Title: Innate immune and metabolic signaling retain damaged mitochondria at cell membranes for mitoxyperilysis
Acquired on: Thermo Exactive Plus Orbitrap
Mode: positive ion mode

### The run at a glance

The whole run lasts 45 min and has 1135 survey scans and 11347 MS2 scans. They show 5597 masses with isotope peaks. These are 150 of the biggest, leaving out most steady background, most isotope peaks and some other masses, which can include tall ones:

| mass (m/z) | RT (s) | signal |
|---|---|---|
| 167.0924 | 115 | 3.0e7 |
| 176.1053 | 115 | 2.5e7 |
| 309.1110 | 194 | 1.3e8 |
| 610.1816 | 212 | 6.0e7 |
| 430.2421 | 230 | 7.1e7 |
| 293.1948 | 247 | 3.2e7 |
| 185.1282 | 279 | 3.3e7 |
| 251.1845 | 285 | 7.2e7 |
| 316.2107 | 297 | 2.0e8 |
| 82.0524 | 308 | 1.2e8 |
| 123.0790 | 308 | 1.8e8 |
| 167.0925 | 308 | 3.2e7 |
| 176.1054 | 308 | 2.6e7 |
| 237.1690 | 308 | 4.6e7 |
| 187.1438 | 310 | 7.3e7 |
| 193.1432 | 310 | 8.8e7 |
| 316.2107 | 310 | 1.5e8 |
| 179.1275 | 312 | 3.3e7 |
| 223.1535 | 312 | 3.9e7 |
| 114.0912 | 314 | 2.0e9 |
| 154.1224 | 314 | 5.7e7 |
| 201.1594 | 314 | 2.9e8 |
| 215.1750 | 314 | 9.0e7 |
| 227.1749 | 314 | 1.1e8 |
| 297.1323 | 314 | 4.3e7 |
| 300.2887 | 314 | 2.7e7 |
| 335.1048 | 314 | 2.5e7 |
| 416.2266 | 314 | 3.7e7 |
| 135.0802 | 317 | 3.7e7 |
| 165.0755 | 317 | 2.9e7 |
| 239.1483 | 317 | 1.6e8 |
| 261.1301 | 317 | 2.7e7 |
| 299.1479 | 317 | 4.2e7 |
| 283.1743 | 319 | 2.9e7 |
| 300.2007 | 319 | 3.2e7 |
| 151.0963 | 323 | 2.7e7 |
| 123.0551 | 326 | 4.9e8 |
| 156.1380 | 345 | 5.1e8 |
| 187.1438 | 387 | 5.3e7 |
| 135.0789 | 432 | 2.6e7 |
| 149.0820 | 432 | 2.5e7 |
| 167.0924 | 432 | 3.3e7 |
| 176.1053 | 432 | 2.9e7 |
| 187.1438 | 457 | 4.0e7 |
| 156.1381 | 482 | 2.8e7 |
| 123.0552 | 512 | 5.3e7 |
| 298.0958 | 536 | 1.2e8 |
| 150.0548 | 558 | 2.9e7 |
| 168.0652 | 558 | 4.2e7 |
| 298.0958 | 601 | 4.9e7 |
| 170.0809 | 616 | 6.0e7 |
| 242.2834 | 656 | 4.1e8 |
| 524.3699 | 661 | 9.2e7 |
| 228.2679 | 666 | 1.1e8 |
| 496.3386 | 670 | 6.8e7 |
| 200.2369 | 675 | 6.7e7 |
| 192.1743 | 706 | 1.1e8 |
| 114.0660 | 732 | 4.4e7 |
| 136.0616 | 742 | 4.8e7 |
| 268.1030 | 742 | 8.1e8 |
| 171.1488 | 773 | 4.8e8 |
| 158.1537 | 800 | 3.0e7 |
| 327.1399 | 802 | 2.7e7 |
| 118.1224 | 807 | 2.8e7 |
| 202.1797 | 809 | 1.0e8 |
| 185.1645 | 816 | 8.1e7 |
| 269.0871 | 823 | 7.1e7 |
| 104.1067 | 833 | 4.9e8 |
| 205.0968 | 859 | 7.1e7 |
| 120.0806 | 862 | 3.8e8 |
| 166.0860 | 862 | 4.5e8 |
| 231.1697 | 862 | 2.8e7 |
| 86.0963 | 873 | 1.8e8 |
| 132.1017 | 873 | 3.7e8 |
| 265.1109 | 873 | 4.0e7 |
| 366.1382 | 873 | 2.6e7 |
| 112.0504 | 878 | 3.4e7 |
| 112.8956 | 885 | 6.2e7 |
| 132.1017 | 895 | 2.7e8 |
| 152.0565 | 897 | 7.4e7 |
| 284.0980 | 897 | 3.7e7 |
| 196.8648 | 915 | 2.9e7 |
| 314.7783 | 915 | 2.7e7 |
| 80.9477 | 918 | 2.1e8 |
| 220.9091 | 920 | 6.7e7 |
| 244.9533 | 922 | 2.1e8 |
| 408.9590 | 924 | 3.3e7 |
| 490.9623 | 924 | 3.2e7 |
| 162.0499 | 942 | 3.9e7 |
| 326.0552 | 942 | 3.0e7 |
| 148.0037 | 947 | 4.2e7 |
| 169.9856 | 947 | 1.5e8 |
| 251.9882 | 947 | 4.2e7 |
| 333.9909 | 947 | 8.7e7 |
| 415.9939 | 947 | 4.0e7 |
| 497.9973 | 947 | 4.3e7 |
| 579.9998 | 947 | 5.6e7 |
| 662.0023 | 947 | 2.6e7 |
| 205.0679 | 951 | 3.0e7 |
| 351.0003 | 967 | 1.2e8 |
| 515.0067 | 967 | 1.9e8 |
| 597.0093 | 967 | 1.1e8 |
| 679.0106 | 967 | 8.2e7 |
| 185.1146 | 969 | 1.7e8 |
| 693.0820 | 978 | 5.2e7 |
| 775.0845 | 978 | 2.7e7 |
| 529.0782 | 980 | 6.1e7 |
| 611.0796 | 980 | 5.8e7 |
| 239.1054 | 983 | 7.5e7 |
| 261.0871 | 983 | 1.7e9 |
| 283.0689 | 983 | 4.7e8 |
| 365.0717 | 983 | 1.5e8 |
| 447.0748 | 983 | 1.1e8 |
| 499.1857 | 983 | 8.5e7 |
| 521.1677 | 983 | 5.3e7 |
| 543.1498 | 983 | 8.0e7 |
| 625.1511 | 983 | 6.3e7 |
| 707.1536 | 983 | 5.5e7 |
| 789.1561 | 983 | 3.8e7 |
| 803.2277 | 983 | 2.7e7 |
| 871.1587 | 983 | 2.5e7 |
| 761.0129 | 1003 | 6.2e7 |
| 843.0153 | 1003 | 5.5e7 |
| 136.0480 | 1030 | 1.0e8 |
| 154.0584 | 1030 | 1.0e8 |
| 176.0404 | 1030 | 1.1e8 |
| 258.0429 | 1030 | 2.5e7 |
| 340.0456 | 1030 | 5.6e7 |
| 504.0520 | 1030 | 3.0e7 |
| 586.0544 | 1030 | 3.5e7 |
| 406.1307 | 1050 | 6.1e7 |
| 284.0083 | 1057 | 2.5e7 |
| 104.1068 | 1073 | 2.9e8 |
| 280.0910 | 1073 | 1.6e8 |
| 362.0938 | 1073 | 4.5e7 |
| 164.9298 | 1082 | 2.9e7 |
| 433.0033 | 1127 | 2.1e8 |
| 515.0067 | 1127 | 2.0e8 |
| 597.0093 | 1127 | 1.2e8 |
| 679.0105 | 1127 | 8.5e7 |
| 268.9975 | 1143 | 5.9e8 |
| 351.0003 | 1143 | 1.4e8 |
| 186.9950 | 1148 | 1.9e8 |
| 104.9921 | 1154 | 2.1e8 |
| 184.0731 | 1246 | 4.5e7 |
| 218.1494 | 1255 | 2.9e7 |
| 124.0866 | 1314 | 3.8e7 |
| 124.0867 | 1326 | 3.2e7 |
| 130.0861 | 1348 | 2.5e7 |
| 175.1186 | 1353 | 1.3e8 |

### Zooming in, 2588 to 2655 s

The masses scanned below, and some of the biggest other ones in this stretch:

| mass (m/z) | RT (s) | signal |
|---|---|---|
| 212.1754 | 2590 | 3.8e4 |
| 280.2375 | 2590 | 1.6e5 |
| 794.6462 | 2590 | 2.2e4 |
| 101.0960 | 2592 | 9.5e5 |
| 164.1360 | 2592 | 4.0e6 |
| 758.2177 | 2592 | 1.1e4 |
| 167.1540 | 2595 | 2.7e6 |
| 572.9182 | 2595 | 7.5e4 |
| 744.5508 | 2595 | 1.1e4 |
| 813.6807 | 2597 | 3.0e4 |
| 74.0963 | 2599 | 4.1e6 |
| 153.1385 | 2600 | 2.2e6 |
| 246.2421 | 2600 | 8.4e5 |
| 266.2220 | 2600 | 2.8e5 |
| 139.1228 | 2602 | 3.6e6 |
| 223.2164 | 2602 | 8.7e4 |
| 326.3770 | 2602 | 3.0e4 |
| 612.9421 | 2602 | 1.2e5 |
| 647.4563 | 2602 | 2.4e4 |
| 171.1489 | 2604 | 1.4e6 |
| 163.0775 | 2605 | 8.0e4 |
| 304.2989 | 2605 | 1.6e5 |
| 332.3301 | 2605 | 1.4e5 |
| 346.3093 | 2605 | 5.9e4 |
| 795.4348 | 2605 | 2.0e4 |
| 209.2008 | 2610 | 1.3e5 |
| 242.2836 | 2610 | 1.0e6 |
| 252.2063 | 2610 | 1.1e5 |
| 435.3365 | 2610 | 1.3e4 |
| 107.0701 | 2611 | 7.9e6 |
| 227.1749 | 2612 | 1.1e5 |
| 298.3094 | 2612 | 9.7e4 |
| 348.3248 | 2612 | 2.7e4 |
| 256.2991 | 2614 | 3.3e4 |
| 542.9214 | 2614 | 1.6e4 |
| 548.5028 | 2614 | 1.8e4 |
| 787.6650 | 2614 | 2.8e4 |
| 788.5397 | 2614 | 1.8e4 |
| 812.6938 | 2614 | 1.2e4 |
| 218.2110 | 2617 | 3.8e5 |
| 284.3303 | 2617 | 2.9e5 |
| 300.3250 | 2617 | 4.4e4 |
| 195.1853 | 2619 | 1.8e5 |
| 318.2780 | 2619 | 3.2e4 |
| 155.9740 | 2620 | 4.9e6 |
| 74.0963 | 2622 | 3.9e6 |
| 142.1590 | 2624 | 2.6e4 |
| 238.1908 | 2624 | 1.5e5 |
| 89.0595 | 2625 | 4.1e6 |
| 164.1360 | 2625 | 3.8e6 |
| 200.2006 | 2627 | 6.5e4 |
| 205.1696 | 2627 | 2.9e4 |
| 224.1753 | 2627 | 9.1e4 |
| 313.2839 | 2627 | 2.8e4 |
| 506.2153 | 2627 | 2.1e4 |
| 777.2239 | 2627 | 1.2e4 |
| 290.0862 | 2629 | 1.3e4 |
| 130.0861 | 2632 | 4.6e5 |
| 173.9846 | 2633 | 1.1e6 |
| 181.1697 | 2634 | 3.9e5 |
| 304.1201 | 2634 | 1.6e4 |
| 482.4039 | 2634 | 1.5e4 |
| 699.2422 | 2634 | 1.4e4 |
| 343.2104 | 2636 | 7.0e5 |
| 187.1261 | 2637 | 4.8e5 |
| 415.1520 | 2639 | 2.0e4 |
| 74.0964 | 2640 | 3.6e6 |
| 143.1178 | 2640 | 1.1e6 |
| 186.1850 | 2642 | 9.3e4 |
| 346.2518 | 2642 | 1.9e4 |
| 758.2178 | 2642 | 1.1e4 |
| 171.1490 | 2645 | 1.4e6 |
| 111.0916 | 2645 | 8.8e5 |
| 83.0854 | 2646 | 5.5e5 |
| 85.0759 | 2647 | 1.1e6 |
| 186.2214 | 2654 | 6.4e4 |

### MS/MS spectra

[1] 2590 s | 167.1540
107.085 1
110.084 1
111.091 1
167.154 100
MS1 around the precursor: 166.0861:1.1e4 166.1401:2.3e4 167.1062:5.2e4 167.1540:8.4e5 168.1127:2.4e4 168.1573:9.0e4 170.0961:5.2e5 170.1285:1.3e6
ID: The ion is C10H19N2+.

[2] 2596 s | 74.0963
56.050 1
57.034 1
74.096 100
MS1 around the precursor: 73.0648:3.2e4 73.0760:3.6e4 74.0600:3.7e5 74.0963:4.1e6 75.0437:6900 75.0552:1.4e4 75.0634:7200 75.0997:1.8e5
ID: Best ion formula, uncertain: C4H12N+.

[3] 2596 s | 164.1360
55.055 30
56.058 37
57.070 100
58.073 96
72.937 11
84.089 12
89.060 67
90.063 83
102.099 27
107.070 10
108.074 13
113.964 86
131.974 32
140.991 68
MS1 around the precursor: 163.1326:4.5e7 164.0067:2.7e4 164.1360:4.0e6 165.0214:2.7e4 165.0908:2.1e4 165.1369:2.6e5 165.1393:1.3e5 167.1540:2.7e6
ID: Neutral losses: C4H8 to 108.074.

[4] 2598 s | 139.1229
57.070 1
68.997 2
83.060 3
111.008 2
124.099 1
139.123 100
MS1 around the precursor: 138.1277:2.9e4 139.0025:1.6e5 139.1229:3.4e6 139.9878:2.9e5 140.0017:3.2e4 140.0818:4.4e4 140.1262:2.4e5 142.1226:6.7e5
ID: Neutral losses: C4H8 to 83.060. Fragments: 83.060 C4H7N2+, 57.070 C4H9+. Best ion formula, uncertain: C8H15N2+.
Possible structures (probability): 5-tert-butyl-2-methyl-1H-imidazole, Cc1ncc(C(C)(C)C)[nH]1 as [M+H]+: 7%; C4mim, CCCCn1cc[n+](C)c1 as [M]+: 3%; not listed: 90%

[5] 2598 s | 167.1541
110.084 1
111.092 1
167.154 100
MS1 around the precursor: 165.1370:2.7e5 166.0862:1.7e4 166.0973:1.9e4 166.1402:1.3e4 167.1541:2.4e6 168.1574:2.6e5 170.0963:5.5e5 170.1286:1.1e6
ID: Neutral losses: C4H8 to 111.092. The ion is C10H19N2+. This scan alone may not settle the call.

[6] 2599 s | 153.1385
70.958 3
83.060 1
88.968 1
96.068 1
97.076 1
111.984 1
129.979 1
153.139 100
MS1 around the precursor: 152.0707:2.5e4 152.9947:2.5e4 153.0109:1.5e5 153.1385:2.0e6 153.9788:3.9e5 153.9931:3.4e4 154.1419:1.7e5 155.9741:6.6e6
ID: Neutral losses: C4H8 to 97.076. The ion is C9H17N2+. This scan alone may not settle the call.

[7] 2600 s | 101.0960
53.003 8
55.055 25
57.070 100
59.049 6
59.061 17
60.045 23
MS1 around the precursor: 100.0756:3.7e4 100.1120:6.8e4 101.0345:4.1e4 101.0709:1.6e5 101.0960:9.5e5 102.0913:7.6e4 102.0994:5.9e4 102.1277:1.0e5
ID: Ion C6H13O+, likely [M+H]+ of C6H12O; structure open. Likely class: Organooxygen compounds.
Possible structures (probability): n-Butyl vinyl ether, C=COCCCC as [M+H]+: 16%; 2-Butoxyethanol, CCCCOCCO as [M+H-H2O]+: 4%; 1-ethenoxy-2-methylpropane, C=COCC(C)C as [M+H]+: 4%; 3-methylpentanal, CCC(C)CC=O as [M+H]+: 3%; 3,3-Dimethylbutyraldehyde, CC(C)(C)CC=O as [M+H]+: 3%; not listed: 70%

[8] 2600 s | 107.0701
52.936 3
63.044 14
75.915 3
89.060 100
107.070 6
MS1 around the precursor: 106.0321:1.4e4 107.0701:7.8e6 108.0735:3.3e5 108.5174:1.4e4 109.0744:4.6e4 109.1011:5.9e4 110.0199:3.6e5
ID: The ion is C4H11O3+.
Possible structures for C4H10O3 [M+H]+ (probability): Diethylene glycol, OCCOCCO: 11%; 1,2,4-Butanetriol, OCCC(O)CO: 6%; not listed: 83%

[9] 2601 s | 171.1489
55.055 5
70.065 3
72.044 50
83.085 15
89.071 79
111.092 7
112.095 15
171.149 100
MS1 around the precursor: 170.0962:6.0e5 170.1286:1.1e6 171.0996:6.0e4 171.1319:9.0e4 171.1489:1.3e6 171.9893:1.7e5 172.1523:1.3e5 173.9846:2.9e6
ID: Ion C9H19N2O+, likely [M+H]+ of C9H18N2O; structure open.
Possible structures for C9H18N2O [M+H]+ (probability): 3-Cyclohexyl-1,1-dimethylurea, CN(C)C(=O)NC1CCCCC1: 28%; not listed: 72%

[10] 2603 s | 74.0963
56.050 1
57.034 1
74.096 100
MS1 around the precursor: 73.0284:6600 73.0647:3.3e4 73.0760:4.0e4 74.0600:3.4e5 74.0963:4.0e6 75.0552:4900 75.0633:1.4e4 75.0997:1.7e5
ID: Best ion formula, uncertain: C4H12N+.

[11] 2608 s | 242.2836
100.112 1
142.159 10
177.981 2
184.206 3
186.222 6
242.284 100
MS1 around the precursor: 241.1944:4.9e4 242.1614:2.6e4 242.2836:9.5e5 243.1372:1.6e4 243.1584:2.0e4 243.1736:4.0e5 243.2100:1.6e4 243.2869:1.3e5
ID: Fragments: 186.222 C12H28N+, 184.206 C12H26N+, 142.159 C9H20N+. The ion is C16H36N+.

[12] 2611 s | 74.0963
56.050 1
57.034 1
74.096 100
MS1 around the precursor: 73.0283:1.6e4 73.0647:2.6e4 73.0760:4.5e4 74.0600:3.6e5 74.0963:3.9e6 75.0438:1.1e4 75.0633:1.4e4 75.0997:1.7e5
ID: The ion is C4H12N+.

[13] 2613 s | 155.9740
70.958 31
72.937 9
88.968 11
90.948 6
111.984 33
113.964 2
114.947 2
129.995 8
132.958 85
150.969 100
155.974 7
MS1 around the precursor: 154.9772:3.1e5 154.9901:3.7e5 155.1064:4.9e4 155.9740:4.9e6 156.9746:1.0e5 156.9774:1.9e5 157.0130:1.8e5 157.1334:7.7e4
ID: Likely inorganic or metal-containing ion.

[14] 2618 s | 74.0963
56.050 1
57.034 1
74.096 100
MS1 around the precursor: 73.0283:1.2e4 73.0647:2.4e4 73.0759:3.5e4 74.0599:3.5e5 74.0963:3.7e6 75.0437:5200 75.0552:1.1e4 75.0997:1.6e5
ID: Best ion formula, uncertain: C4H12N+.

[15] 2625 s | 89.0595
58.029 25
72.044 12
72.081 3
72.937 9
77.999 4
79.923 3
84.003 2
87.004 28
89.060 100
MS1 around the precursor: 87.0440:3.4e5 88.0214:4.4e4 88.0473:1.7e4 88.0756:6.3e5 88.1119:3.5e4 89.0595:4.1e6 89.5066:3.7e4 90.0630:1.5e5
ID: Best ion formula, uncertain: C4H9O2+. This ion alone may not settle the call.

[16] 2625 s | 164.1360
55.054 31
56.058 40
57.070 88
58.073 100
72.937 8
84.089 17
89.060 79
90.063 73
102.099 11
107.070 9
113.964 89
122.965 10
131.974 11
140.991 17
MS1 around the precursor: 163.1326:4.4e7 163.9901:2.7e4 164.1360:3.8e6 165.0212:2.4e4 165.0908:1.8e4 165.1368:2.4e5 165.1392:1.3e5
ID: Unassigned.

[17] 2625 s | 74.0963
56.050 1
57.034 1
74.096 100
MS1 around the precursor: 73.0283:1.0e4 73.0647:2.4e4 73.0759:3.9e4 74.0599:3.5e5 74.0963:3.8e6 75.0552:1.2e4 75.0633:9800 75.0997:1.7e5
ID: Best ion formula, uncertain: C4H12N+.

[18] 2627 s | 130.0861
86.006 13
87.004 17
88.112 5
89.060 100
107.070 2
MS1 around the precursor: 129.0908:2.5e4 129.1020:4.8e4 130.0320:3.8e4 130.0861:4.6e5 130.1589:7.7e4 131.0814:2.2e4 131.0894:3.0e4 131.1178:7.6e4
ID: Best ion formula, uncertain: C6H12NO2+. This spectrum alone may not be enough to confirm it.

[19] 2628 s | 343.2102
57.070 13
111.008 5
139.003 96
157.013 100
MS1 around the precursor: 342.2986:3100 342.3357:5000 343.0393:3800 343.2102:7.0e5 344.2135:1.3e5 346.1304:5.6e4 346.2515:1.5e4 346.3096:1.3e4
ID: Fragments: 157.013 C6H5O5+, 111.008 C5H3O3+, 57.070 C4H9+. [M+H]+ of C18H30O6; a weak lead is tributyl (Z)-prop-1-ene-1,2,3-tricarboxylate, CCCCOC(=O)C=C(CC(=O)OCCCC)C(=O)OCCCC or something close to it. Likely class: Carboxylic acids and derivatives.

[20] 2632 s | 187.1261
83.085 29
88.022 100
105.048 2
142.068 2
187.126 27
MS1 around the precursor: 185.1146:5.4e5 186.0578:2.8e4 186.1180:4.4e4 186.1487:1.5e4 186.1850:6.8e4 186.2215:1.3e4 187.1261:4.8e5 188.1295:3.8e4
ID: [M+H]+ of C9H18N2S, probably 3-cyclohexyl-1,1-dimethylthiourea, CN(C)C(=S)NC1CCCCC1.
Possible structures for C9H18N2S [M+H]+ (probability): 3-cyclohexyl-1,1-dimethylthiourea, CN(C)C(=S)NC1CCCCC1: 75%; not listed: 25%

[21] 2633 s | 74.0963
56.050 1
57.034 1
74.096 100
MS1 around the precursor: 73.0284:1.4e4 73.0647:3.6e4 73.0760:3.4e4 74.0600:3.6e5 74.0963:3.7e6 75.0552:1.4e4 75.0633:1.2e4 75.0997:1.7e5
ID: Best ion formula, uncertain: C4H12N+.

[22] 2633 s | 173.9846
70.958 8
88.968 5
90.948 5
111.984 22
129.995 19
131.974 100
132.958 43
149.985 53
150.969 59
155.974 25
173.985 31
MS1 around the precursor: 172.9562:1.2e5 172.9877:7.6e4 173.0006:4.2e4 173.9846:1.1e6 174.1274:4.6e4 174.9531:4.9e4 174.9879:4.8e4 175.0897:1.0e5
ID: Likely inorganic or metal-containing ion.

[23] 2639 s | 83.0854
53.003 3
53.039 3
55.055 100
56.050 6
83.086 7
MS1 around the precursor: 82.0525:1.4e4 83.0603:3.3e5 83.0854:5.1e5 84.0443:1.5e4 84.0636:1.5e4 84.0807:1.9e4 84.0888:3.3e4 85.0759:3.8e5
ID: The ion is C6H11+.

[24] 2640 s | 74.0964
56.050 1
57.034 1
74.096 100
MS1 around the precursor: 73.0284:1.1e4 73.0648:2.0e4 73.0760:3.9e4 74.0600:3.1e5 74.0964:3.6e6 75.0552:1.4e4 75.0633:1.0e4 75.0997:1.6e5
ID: The ion is C4H12N+.

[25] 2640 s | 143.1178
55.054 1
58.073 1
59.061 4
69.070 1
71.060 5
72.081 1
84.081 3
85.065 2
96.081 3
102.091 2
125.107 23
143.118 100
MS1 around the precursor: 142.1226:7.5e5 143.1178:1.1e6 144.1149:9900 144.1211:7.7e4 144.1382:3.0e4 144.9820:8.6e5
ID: The ion is C7H15N2O+.

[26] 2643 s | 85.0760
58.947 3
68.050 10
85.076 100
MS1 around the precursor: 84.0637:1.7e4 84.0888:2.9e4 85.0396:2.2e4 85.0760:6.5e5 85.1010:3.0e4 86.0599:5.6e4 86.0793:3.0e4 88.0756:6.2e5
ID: The ion is C4H9N2+.

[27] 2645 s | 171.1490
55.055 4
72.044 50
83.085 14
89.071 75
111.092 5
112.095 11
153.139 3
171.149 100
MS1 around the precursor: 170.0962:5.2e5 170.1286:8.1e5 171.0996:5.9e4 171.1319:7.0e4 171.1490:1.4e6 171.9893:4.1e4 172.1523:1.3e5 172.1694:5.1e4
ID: Fragments: 89.071 C3H9N2O+, 83.085 C6H11+, 72.044 C3H6NO+. Ion C9H19N2O+, likely [M+H]+ of C9H18N2O; structure open.
Possible structures for C9H18N2O [M+H]+ (probability): 3-Cyclohexyl-1,1-dimethylurea, CN(C)C(=O)NC1CCCCC1: 28%; not listed: 72%

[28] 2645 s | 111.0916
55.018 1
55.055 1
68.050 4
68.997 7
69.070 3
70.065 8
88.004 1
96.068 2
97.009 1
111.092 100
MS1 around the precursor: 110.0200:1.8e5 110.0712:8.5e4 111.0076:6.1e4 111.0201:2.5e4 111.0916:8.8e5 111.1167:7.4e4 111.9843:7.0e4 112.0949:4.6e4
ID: Assigned product ions: 70.065 C4H8N+, 69.070 C5H9+, 68.050 C4H6N+, 55.055 C4H7+. The ion is C6H11N2+.

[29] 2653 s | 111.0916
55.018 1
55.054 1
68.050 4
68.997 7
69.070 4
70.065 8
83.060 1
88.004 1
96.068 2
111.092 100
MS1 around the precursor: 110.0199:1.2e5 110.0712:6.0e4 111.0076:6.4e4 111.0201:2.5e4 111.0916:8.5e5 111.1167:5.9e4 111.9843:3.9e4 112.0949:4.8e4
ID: The ion is C6H11N2+.

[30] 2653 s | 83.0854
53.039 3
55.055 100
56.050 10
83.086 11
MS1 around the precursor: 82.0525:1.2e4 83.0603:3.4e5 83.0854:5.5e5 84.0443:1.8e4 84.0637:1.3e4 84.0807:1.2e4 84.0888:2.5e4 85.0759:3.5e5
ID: The ion is C6H11+.

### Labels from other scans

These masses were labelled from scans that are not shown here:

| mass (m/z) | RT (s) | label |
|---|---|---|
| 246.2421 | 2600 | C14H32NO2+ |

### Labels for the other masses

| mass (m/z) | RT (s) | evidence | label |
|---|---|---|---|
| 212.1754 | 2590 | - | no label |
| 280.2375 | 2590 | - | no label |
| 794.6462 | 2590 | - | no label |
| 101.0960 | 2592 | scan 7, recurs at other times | probably C6H12O [M+H]+ (perhaps background, or a peak's tail) |
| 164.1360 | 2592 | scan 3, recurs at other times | no label (perhaps background, or a peak's tail) |
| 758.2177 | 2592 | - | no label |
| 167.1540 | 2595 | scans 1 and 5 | C10H19N2+ |
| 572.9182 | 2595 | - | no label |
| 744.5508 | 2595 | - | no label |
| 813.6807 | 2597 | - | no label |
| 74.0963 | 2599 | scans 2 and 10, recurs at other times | tentatively C4H12N+ (perhaps background, or a peak's tail) |
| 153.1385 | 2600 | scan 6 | probably C9H17N2+ |
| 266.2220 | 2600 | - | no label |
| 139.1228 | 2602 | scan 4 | tentatively C8H15N2+ |
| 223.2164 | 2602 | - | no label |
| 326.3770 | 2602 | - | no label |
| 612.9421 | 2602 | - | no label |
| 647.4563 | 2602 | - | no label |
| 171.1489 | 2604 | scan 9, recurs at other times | probably C9H18N2O [M+H]+ (perhaps background, or a peak's tail) |
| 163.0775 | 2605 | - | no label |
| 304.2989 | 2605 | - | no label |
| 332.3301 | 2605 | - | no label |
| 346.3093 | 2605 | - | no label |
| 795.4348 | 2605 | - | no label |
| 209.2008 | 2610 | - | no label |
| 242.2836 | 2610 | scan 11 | C16H36N+ |
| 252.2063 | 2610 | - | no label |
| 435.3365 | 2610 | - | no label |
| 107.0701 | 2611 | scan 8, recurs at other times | C4H11O3+ (perhaps background, or a peak's tail) |
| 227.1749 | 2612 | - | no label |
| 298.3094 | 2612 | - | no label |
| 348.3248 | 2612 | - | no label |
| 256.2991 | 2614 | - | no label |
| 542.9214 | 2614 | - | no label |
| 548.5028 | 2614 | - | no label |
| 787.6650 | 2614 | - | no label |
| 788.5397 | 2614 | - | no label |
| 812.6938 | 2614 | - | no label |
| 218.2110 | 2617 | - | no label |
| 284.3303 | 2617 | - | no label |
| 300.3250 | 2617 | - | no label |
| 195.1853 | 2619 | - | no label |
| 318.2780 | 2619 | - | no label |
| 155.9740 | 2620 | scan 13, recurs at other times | probably an inorganic or metal-containing ion (perhaps background, or a peak's tail) |
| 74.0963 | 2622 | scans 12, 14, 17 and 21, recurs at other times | probably C4H12N+ (perhaps background, or a peak's tail) |
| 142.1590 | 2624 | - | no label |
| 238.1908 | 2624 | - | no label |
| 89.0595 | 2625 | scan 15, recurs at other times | tentatively C4H9O2+ (perhaps background, or a peak's tail) |
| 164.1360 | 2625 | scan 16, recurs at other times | no label (perhaps background, or a peak's tail) |
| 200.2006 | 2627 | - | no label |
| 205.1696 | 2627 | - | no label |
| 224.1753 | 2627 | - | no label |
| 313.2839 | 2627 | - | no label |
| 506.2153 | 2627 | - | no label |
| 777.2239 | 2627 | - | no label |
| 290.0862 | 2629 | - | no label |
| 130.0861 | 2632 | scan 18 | tentatively C6H12NO2+ |
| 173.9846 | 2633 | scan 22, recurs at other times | probably an inorganic or metal-containing ion (perhaps background, or a peak's tail) |
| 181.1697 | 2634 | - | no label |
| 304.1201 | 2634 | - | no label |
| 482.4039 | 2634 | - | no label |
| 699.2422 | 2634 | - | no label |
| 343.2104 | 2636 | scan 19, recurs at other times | tentatively tributyl (Z)-prop-1-ene-1,2,3-tricarboxylate or an isomer, C18H30O6 [M+H]+, usually a lab contaminant (perhaps background, or a peak's tail) |
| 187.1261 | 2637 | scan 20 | likely 3-cyclohexyl-1,1-dimethylthiourea, C9H18N2S [M+H]+ |
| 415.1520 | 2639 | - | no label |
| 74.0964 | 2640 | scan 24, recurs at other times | probably C4H12N+ (perhaps background, or a peak's tail) |
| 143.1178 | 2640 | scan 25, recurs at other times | C7H15N2O+ (perhaps background, or a peak's tail) |
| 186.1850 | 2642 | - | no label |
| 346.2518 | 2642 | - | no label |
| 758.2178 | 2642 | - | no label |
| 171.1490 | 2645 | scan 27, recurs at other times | probably C9H18N2O [M+H]+ (perhaps background, or a peak's tail) |
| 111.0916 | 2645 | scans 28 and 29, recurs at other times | C6H11N2+ (perhaps background, or a peak's tail) |
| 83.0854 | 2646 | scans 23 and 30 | C6H11+ |
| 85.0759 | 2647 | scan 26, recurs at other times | C4H9N2+ (perhaps background, or a peak's tail) |
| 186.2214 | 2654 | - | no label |